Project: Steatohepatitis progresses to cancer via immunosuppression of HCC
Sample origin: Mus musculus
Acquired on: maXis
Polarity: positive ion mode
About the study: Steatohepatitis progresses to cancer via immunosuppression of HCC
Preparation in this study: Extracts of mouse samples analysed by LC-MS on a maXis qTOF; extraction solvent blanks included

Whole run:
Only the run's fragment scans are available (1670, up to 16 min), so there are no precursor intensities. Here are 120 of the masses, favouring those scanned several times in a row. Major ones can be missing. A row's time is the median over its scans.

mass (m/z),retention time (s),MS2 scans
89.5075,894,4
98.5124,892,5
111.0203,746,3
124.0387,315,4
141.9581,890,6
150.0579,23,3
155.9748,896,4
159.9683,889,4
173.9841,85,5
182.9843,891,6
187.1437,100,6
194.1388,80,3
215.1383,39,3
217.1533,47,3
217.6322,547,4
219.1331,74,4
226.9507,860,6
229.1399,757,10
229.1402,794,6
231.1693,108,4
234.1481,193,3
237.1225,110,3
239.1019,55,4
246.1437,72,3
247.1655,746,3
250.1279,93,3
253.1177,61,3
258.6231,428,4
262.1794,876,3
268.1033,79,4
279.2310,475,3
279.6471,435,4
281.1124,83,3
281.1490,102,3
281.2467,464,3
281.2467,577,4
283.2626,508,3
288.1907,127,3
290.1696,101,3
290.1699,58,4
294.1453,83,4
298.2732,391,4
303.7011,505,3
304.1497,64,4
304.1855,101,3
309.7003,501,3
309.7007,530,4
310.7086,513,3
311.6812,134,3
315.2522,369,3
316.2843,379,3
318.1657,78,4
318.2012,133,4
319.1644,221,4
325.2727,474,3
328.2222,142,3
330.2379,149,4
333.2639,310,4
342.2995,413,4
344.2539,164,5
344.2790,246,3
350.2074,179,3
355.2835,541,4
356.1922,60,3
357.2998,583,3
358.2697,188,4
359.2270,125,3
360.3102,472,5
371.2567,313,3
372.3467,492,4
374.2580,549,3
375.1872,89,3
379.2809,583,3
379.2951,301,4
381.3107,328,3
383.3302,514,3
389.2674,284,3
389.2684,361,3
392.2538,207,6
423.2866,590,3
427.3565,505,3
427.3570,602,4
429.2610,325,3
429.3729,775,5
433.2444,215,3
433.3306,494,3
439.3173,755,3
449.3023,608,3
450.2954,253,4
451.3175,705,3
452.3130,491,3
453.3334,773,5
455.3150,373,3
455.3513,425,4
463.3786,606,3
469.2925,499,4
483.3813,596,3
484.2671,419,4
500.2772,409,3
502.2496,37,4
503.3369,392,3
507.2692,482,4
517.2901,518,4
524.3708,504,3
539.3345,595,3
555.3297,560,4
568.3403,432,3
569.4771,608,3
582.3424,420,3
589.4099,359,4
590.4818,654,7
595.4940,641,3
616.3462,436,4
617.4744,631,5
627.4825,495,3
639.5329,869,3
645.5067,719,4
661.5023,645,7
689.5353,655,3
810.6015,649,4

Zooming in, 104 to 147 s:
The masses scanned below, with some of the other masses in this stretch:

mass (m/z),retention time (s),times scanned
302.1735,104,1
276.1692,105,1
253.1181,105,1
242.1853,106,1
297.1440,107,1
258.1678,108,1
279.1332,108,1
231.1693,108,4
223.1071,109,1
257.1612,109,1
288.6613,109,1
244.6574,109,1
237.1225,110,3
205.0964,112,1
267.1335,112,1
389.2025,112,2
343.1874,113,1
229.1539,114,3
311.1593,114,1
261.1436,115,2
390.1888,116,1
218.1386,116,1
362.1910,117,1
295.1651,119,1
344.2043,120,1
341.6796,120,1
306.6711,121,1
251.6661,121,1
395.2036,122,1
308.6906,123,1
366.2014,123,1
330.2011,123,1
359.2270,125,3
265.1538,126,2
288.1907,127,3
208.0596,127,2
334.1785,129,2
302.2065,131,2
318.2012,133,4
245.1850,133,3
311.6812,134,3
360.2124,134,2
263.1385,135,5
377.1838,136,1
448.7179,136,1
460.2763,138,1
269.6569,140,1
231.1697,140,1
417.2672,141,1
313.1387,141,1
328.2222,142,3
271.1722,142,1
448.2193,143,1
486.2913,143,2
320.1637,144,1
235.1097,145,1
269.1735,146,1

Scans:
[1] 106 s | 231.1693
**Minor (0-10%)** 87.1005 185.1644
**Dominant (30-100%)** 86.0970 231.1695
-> [M+H]+ of C11H22N2O3; a weak lead is H-Ile-Val-OH, CCC(C)C(N)C(=O)NC(C(=O)O)C(C)C or something close to it. Class: Carboxylic acids and derivatives.
Fragment ions:
  86.0970 = C5H12N+
  185.1644 = C10H21N2O+ loss of CH2O2
  231.1695 = C11H23N2O3+ precursor

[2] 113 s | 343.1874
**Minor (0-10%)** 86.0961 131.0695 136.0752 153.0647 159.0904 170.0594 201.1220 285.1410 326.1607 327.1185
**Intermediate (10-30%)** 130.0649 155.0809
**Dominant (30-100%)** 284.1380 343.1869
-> [M+H]+ of C17H22N6O2; a weak lead is NC(N)=NCCCC1NC(=O)C(Cc2c[nH]c3ccccc23)NC1=O or something close to it. Class: Indoles and derivatives.
Fragment ions:
  86.0961 = C5H12N+
  130.0649 = C9H8N+
  136.0752 = C8H10NO+
  155.0809 = C7H11N2O2+
  159.0904 = C10H11N2+
  170.0594 = C11H8NO+
  284.1380 = C16H18N3O2+ loss of CH5N3
  326.1607 = C17H20N5O2+ loss of NH3
  343.1869 = C17H23N6O2+ precursor

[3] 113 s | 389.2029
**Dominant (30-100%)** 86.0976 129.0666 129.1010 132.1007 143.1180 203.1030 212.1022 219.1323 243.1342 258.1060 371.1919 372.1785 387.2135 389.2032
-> Ion formula probably C16H29N4O7+.
Ranked candidates for C16H28N4O7 [M+H]+:
  CCC(C)C(NC(=O)C(CCC(=O)O)NC(=O)C(C)NC(=O)CN)C(=O)O (in silico) 0.05
  CCC(C)C(NC(=O)C(CCC(=O)O)NC(=O)CNC(=O)C(C)N)C(=O)O (in silico) 0.05
  none of these 0.90
Fragment ions:
  129.0666 = C5H9N2O2+
  129.1010 = C6H13N2O+
  143.1180 = C7H15N2O+
  203.1030 = C8H15N2O4+
  212.1022 = C9H14N3O3+
  219.1323 = C9H19N2O4+
  243.1342 = C11H19N2O4+
  371.1919 = C16H27N4O6+ loss of H2O
  372.1785 = C16H26N3O7+ loss of NH3
  389.2032 = C16H29N4O7+ precursor

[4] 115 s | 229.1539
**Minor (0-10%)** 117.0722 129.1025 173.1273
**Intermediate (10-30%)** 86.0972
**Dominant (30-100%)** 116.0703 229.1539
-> [M+H]+ of C11H20N2O3; a weak lead is H-Ile-Pro-OH, CCC(C)C(N)C(=O)N1CCCC1C(=O)O or something close to it. Class: Carboxylic acids and derivatives.
Ranked candidates for C11H20N2O3 [M+H]+:
  H-Ile-Pro-OH, CCC(C)C(N)C(=O)N1CCCC1C(=O)O 0.18
  Leucylproline, CC(C)CC(N)C(=O)N1CCCC1C(=O)O 0.14
  none of these 0.68
Fragment ions:
  86.0972 = C5H12N+
  116.0703 = C5H10NO2+
  229.1539 = C11H21N2O3+ precursor

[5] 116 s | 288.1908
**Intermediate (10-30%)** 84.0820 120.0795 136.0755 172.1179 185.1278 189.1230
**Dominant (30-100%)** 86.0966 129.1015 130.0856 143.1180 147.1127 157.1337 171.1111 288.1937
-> Fragments with one fitting formula: 157.1337 C8H17N2O+, 143.1180 C7H15N2O+, 86.0966 C5H12N+. Commonly read as 86.0966 (leucine or isoleucine immonium), though other structures fit.

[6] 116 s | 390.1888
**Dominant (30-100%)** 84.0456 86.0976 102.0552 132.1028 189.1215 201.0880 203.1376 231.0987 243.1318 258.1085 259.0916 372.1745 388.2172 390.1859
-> Fragments with one fitting formula: 132.1028 C6H14NO2+, 102.0552 C4H8NO2+.

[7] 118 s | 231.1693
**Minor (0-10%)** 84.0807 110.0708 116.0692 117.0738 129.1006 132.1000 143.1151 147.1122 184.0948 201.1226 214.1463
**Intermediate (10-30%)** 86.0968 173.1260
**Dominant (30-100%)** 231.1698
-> C11H23N2O3+; most likely C11H22N2O3 as [M+H]+. No structure assigned.

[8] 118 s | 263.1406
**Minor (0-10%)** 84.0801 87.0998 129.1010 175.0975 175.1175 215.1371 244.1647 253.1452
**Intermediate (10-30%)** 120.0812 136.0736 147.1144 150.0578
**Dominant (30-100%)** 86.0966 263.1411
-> Ion formula probably C11H21N2O5+. What was isolated is the M+2 isotope of that ion.

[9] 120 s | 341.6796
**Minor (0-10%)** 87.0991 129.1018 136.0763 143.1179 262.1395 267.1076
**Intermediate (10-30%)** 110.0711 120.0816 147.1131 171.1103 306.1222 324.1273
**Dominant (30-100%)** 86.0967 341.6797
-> Fragments with one fitting formula: 136.0763 C8H10NO+, 120.0816 C8H10N+, 86.0967 C5H12N+. Commonly read as 120.0816 (phenylalanine immonium), 86.0967 (leucine or isoleucine immonium), though other structures fit.

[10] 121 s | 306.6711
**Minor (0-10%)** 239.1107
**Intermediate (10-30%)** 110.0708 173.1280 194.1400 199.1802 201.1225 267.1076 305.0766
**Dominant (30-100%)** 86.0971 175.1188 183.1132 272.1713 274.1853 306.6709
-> Fragments with one fitting formula: 86.0971 C5H12N+. Commonly read as 86.0971 (leucine or isoleucine immonium), though other structures fit.

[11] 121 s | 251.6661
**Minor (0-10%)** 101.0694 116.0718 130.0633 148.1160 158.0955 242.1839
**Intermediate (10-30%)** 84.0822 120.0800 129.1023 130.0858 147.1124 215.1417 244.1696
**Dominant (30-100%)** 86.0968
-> No annotation.

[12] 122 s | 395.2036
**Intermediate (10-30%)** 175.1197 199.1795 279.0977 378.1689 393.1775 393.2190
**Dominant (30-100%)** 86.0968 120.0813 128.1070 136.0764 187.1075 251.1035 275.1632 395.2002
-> Fragments with one fitting formula: 136.0764 C8H10NO+, 120.0813 C8H10N+, 86.0968 C5H12N+. Commonly read as 136.0764 (tyrosine immonium), 120.0813 (phenylalanine immonium), 86.0968 (leucine or isoleucine immonium), though other structures fit.

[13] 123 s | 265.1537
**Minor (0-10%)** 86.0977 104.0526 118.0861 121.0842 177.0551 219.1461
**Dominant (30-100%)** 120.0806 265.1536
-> Likely Phenylalanylvaline, CC(C)C(NC(=O)C(N)Cc1ccccc1)C(=O)O or a close isomer (C14H20N2O3, [M+H]+).
Fragment ions:
  120.0806 = C8H10N+
  265.1536 = C14H21N2O3+ precursor

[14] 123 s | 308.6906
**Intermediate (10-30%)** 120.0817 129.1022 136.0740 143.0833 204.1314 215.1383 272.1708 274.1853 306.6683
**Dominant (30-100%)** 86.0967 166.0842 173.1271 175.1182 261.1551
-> Fragments with one fitting formula: 86.0967 C5H12N+. Commonly read as 86.0967 (leucine or isoleucine immonium), though other structures fit.

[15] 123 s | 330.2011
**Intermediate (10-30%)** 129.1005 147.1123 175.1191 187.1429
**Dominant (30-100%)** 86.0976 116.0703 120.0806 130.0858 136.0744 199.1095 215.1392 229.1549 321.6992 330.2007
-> Ion formula C15H28N3O5+; adduct and structure open. A better scan would help confirm this.

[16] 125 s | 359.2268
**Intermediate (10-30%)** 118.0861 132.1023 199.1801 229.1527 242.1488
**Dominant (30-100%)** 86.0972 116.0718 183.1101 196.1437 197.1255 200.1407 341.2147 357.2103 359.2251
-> Fragments with one fitting formula: 132.1023 C6H14NO2+, 118.0861 C5H12NO2+, 86.0972 C5H12N+. Commonly read as 86.0972 (leucine or isoleucine immonium), though other structures fit.

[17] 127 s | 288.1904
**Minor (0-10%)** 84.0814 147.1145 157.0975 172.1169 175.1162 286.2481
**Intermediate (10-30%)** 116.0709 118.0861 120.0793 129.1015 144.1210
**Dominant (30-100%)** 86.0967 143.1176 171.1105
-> C13H26N3O4+; most likely C13H25N3O4 as [M+H]+. No structure assigned. A better scan would help confirm this.
Ranked candidates for C13H25N3O4 [M+H]+:
  Ile-Gly-Val, CCC(C)C(N)C(=O)NCC(=O)NC(C(=O)O)C(C)C 0.10
  Gly-Ile-Val, CCC(C)C(NC(=O)CN)C(=O)NC(C(=O)O)C(C)C 0.06
  Gly-Leu-Val, CC(C)CC(NC(=O)CN)C(=O)NC(C(=O)O)C(C)C 0.04
  Leu-Gly-Val, CC(C)CC(N)C(=O)NCC(=O)NC(C(=O)O)C(C)C 0.04
  none of these 0.76
Fragment ions:
  84.0814 = C5H10N+
  86.0967 = C5H12N+
  116.0709 = C5H10NO2+
  118.0861 = C5H12NO2+
  129.1015 = C6H13N2O+
  143.1176 = C7H15N2O+
  157.0975 = C7H13N2O2+

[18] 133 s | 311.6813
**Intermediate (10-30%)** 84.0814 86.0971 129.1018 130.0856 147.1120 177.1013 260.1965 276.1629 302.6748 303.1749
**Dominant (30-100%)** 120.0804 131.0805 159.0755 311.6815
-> Fragments with one fitting formula: 86.0971 C5H12N+, 84.0814 C5H10N+. Commonly read as 86.0971 (leucine or isoleucine immonium), 84.0814 (lysine or pipecolate immonium), though other structures fit.

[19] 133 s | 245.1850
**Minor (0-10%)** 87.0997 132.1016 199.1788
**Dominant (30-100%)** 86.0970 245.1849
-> C12H25N2O3+; most likely C12H24N2O3 as [M+H]+. No structure assigned.
Ranked candidates for C12H24N2O3 [M+H]+:
  Isoleucylisoleucine, CCC(C)C(N)C(=O)NC(C(=O)O)C(C)CC 0.06
  Leucylleucine, CC(C)CC(N)C(=O)NC(CC(C)C)C(=O)O 0.05
  H-Leu-Ile-OH, CCC(C)C(NC(=O)C(N)CC(C)C)C(=O)O 0.05
  H-Ile-Leu-OH, CCC(C)C(N)C(=O)NC(CC(C)C)C(=O)O 0.04
  none of these 0.80
Fragment ions:
  86.0970 = C5H12N+
  132.1016 = C6H14NO2+
  245.1849 = C12H25N2O3+ precursor

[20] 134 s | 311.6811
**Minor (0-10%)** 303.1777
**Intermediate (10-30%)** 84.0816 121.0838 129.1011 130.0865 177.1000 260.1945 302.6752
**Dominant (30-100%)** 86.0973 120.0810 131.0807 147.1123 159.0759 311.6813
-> Fragments with one fitting formula: 86.0973 C5H12N+, 84.0816 C5H10N+. Commonly read as 86.0973 (leucine or isoleucine immonium), though other structures fit.

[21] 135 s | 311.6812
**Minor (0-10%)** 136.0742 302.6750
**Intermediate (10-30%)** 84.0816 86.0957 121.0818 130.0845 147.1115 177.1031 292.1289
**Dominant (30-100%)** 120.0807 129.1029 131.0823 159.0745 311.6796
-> Fragments with one fitting formula: 86.0957 C5H12N+, 84.0816 C5H10N+. Commonly read as 86.0957 (leucine or isoleucine immonium), 84.0816 (lysine or pipecolate immonium), though other structures fit.

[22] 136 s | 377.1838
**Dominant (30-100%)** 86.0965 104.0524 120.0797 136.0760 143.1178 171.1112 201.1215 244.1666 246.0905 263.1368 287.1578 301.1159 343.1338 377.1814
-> Fragments with one fitting formula: 136.0760 C8H10NO+, 86.0965 C5H12N+. Commonly read as 136.0760 (tyrosine immonium), 86.0965 (leucine or isoleucine immonium), though other structures fit.

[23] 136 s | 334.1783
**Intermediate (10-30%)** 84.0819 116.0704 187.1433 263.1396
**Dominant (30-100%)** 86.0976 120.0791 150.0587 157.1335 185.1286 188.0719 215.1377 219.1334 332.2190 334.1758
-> Ion formula probably C14H28N3O4S+.
Ranked candidates for C14H27N3O4S [M+H]+:
  Ala-Ile-Met, CCC(C)C(NC(=O)C(C)N)C(=O)NC(CCSC)C(=O)O 0.21
  Ala-Leu-Met, CSCCC(NC(=O)C(CC(C)C)NC(=O)C(C)N)C(=O)O 0.09
  Ile-Ala-Met, CCC(C)C(N)C(=O)NC(C)C(=O)NC(CCSC)C(=O)O 0.07
  none of these 0.63
Fragment ions:
  116.0704 = C5H10NO2+
  150.0587 = C5H12NO2S+
  157.1335 = C8H17N2O+
  185.1286 = C9H17N2O2+
  187.1433 = C9H19N2O2+
  215.1377 = C10H19N2O3+
  219.1334 = C9H19N2O4+
  334.1758 = C14H28N3O4S+ precursor

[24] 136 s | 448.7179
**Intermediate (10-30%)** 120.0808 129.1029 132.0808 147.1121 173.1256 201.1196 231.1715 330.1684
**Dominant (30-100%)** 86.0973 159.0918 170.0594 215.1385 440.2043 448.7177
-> Fragments with one fitting formula: 147.1121 C6H15N2O2+, 132.0808 C9H10N+, 129.1029 C6H13N2O+, 120.0808 C8H10N+, 86.0973 C5H12N+. Commonly read as 120.0808 (phenylalanine immonium), 86.0973 (leucine or isoleucine immonium), though other structures fit.

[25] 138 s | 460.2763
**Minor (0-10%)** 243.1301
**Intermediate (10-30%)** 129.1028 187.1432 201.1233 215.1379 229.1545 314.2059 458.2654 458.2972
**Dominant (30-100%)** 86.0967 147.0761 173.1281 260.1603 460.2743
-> C20H38N5O7+; most likely C20H37N5O7 as [M+H]+. No structure assigned. A better scan would help confirm this.
Fragment ions:
  86.0967 = C5H12N+
  129.1028 = C6H13N2O+
  147.0761 = C5H11N2O3+
  173.1281 = C8H17N2O2+
  187.1432 = C9H19N2O2+
  201.1233 = C9H17N2O3+
  215.1379 = C10H19N2O3+
  229.1545 = C11H21N2O3+
  243.1301 = C6H19N4O6+
  260.1603 = C11H22N3O4+
  314.2059 = C15H28N3O4+
  460.2743 = C20H38N5O7+ precursor

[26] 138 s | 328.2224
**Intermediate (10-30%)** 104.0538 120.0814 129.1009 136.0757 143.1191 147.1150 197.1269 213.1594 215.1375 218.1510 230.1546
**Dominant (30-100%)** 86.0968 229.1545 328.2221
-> C16H30N3O4+; most likely C16H29N3O4 as [M+H]+. No structure assigned.
Ranked candidates for C16H29N3O4 [M+H]+:
  Diprotin B, CC(C)CC(NC(=O)C1CCCN1C(=O)C(N)C(C)C)C(=O)O 0.11
  CCC(C)C(NC(=O)C1CCCN1C(=O)C(N)C(C)C)C(=O)O 0.09
  CC=C(NC(=O)C(N)C(C)CC)C(=O)NC(C(=O)O)C(C)CC (in silico) 0.04
  none of these 0.76
Fragment ions:
  86.0968 = C5H12N+
  120.0814 = C8H10N+
  136.0757 = C8H10NO+
  197.1269 = C10H17N2O2+
  213.1594 = C11H21N2O2+
  215.1375 = C10H19N2O3+
  229.1545 = C11H21N2O3+ loss of C5H9NO
  230.1546 = C15H20NO+
  328.2221 = C16H30N3O4+ precursor

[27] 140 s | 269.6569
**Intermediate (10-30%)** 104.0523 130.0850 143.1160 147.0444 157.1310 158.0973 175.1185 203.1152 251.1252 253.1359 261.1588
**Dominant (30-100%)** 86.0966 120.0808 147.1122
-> Not annotated.

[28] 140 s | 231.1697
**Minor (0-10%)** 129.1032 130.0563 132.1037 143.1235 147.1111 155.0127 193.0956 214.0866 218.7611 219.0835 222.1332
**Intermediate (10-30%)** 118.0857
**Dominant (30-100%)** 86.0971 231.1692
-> C11H23N2O3+; most likely C11H22N2O3 as [M+H]+. No structure assigned.
Ranked candidates for C11H22N2O3 [M+H]+:
  Leucylvaline, CC(C)CC(N)C(=O)NC(C(=O)O)C(C)C 0.10
  none of these 0.90
Fragment ions:
  86.0971 = C5H12N+
  118.0857 = C5H12NO2+
  231.1692 = C11H23N2O3+ precursor

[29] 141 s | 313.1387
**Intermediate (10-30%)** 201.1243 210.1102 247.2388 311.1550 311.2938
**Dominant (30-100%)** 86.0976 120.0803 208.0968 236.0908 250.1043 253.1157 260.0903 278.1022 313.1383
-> Ion formula probably C14H21N2O6+.
Fragment ions:
  120.0803 = C8H10N+
  201.1243 = C9H17N2O3+
  208.0968 = C11H14NO3+
  236.0908 = C12H14NO4+ loss of C2H7NO2
  260.0903 = C14H14NO4+ loss of 2 H2O + NH3
  278.1022 = C14H16NO5+ loss of H2O + NH3
  313.1383 = C14H21N2O6+ precursor

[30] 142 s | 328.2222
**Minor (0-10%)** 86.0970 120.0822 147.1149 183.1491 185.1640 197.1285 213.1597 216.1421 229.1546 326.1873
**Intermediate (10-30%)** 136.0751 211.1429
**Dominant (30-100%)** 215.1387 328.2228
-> [M+H]+ of C16H29N3O4; a weak lead is Ile-Pro-Val, CCC(C)C(N)C(=O)N1CCCC1C(=O)NC(C(=O)O)C(C)C or something close to it.
Ranked candidates for C16H29N3O4 [M+H]+:
  Ile-Pro-Val, CCC(C)C(N)C(=O)N1CCCC1C(=O)NC(C(=O)O)C(C)C 0.14
  Leu-Pro-Val, CC(C)CC(N)C(=O)N1CCCC1C(=O)NC(C(=O)O)C(C)C 0.06
  Leu-Val-Pro, CC(C)CC(N)C(=O)NC(C(=O)N1CCCC1C(=O)O)C(C)C 0.03
  none of these 0.77
Fragment ions:
  86.0970 = C5H12N+
  136.0751 = C8H10NO+
  183.1491 = C10H19N2O+
  185.1640 = C10H21N2O+
  197.1285 = C10H17N2O2+
  211.1429 = C11H19N2O2+
  213.1597 = C11H21N2O2+
  215.1387 = C10H19N2O3+
  229.1546 = C11H21N2O3+ loss of C5H9NO
  328.2228 = C16H30N3O4+ precursor

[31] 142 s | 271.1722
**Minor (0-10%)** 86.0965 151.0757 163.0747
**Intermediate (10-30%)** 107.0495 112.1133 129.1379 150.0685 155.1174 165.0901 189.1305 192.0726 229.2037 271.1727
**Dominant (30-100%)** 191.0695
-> Fragments with one fitting formula: 129.1379 C7H17N2+, 86.0965 C5H12N+.

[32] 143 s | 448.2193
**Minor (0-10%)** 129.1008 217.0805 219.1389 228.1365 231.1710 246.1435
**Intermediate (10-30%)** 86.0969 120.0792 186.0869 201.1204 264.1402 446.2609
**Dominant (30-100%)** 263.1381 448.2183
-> Fragments with one fitting formula: 86.0969 C5H12N+. Commonly read as 86.0969 (leucine or isoleucine immonium), though other structures fit.

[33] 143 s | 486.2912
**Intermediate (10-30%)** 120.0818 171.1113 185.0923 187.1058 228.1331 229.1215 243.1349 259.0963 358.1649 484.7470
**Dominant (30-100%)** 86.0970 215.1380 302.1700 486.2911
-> C22H40N5O7+; most likely C22H39N5O7 as [M+H]+. No structure assigned. A better scan would help confirm this.
Ranked candidates for C22H39N5O7 [M+H]+:
  CC(C)CC(N)C(=O)NC(C)C(=O)NC(CO)C(=O)N1CCCC1C(=O)NC(C(=O)O)C(C)C (in silico) 0.08
  CC(C)CC(NC(=O)C(C)N)C(=O)NC(CO)C(=O)N1CCCC1C(=O)NC(C(=O)O)C(C)C (in silico) 0.03
  none of these 0.89
Fragment ions:
  86.0970 = C5H12N+
  185.0923 = C8H13N2O3+
  215.1380 = C10H19N2O3+
  228.1331 = C10H18N3O3+
  229.1215 = C15H17O2+
  243.1349 = C11H19N2O4+
  302.1700 = C13H24N3O5+
  486.2911 = C22H40N5O7+ precursor

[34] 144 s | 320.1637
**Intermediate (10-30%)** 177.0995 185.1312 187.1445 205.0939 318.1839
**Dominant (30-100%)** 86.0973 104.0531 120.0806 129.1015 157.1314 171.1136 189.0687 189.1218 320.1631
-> C13H26N3O4S+; most likely C13H25N3O4S as [M+H]+. No structure assigned. A better scan would help confirm this.
Ranked candidates for C13H25N3O4S [M+H]+:
  Leu-Gly-Met, CSCCC(NC(=O)CNC(=O)C(N)CC(C)C)C(=O)O 0.14
  Gly-Leu-Met, CSCCC(NC(=O)C(CC(C)C)NC(=O)CN)C(=O)O 0.10
  Ile-Gly-Met, CCC(C)C(N)C(=O)NCC(=O)NC(CCSC)C(=O)O 0.03
  Gly-Met-Leu, CSCCC(NC(=O)CN)C(=O)NC(CC(C)C)C(=O)O 0.03
  Met-Gly-Leu, CSCCC(N)C(=O)NCC(=O)NC(CC(C)C)C(=O)O 0.03
  none of these 0.67
Fragment ions:
  86.0973 = C5H12N+
  104.0531 = C4H10NS+
  120.0806 = C8H10N+
  129.1015 = C6H13N2O+
  171.1136 = C8H15N2O2+
  187.1445 = C9H19N2O2+
  189.0687 = C7H13N2O2S+
  189.1218 = C8H17N2O3+
  320.1631 = C13H26N3O4S+ precursor

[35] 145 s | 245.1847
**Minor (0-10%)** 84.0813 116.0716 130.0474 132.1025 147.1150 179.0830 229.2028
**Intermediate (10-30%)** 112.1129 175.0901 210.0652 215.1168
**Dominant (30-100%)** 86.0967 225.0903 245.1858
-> C12H25N2O3+; most likely C12H24N2O3 as [M+H]+. No structure assigned.
Ranked candidates for C12H24N2O3 [M+H]+:
  Leucylleucine, CC(C)CC(N)C(=O)NC(CC(C)C)C(=O)O 0.12
  H-Leu-Ile-OH, CCC(C)C(NC(=O)C(N)CC(C)C)C(=O)O 0.05
  none of these 0.83
Fragment ions:
  84.0813 = C5H10N+
  86.0967 = C5H12N+
  112.1129 = C7H14N+
  132.1025 = C6H14NO2+
  245.1858 = C12H25N2O3+ precursor

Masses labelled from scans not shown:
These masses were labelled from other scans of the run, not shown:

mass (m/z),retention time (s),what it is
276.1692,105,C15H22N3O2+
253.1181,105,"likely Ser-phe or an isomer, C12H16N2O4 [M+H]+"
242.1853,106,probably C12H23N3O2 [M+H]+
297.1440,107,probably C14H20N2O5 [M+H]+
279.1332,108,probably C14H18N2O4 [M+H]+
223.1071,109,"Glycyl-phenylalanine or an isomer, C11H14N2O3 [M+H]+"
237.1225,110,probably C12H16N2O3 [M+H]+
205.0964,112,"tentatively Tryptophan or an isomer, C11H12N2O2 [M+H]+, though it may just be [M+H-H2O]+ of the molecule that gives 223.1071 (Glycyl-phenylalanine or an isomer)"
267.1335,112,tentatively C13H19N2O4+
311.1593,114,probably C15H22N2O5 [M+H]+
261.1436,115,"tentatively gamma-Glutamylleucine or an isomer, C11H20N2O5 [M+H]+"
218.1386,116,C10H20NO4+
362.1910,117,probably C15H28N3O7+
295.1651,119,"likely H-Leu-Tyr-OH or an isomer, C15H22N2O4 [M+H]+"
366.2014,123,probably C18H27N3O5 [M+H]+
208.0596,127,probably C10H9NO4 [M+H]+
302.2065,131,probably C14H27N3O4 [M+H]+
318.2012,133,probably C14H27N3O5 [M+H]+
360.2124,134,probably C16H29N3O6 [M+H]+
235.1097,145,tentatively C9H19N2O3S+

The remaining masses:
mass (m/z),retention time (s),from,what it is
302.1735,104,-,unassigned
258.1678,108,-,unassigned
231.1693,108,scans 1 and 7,"tentatively H-Ile-Val-OH or an isomer, C11H22N2O3 [M+H]+"
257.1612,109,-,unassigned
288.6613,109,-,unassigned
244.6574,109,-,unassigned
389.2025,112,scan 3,tentatively C16H29N4O7+
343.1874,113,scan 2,"tentatively NC(N)=NCCCC1NC(=O)C(Cc2c[nH]c3ccccc23)NC1=O or an isomer, C17H22N6O2 [M+H]+"
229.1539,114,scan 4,"tentatively H-Ile-Pro-OH or an isomer, C11H20N2O3 [M+H]+"
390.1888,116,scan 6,unassigned
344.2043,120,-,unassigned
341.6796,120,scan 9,unassigned
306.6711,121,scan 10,unassigned
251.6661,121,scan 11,unassigned
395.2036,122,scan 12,unassigned
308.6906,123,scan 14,unassigned
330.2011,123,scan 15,probably C15H28N3O5+
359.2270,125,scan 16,unassigned
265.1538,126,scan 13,"likely Phenylalanylvaline or an isomer, C14H20N2O3 [M+H]+"
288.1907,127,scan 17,probably C13H25N3O4 [M+H]+
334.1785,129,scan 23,tentatively C14H28N3O4S+
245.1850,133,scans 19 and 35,probably C12H24N2O3 [M+H]+
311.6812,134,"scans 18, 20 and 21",unassigned
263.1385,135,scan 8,perhaps an isotope peak of C11H21N2O5+
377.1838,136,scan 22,unassigned
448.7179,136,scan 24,unassigned
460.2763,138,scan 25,probably C20H37N5O7 [M+H]+
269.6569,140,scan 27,unassigned
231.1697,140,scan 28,probably C11H22N2O3 [M+H]+
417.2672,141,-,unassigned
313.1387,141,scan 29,tentatively C14H21N2O6+
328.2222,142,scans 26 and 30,"tentatively Ile-Pro-Val or an isomer, C16H29N3O4 [M+H]+"
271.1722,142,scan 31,unassigned
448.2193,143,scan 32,unassigned
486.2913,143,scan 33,probably C22H39N5O7 [M+H]+
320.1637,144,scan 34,probably C13H25N3O4S [M+H]+
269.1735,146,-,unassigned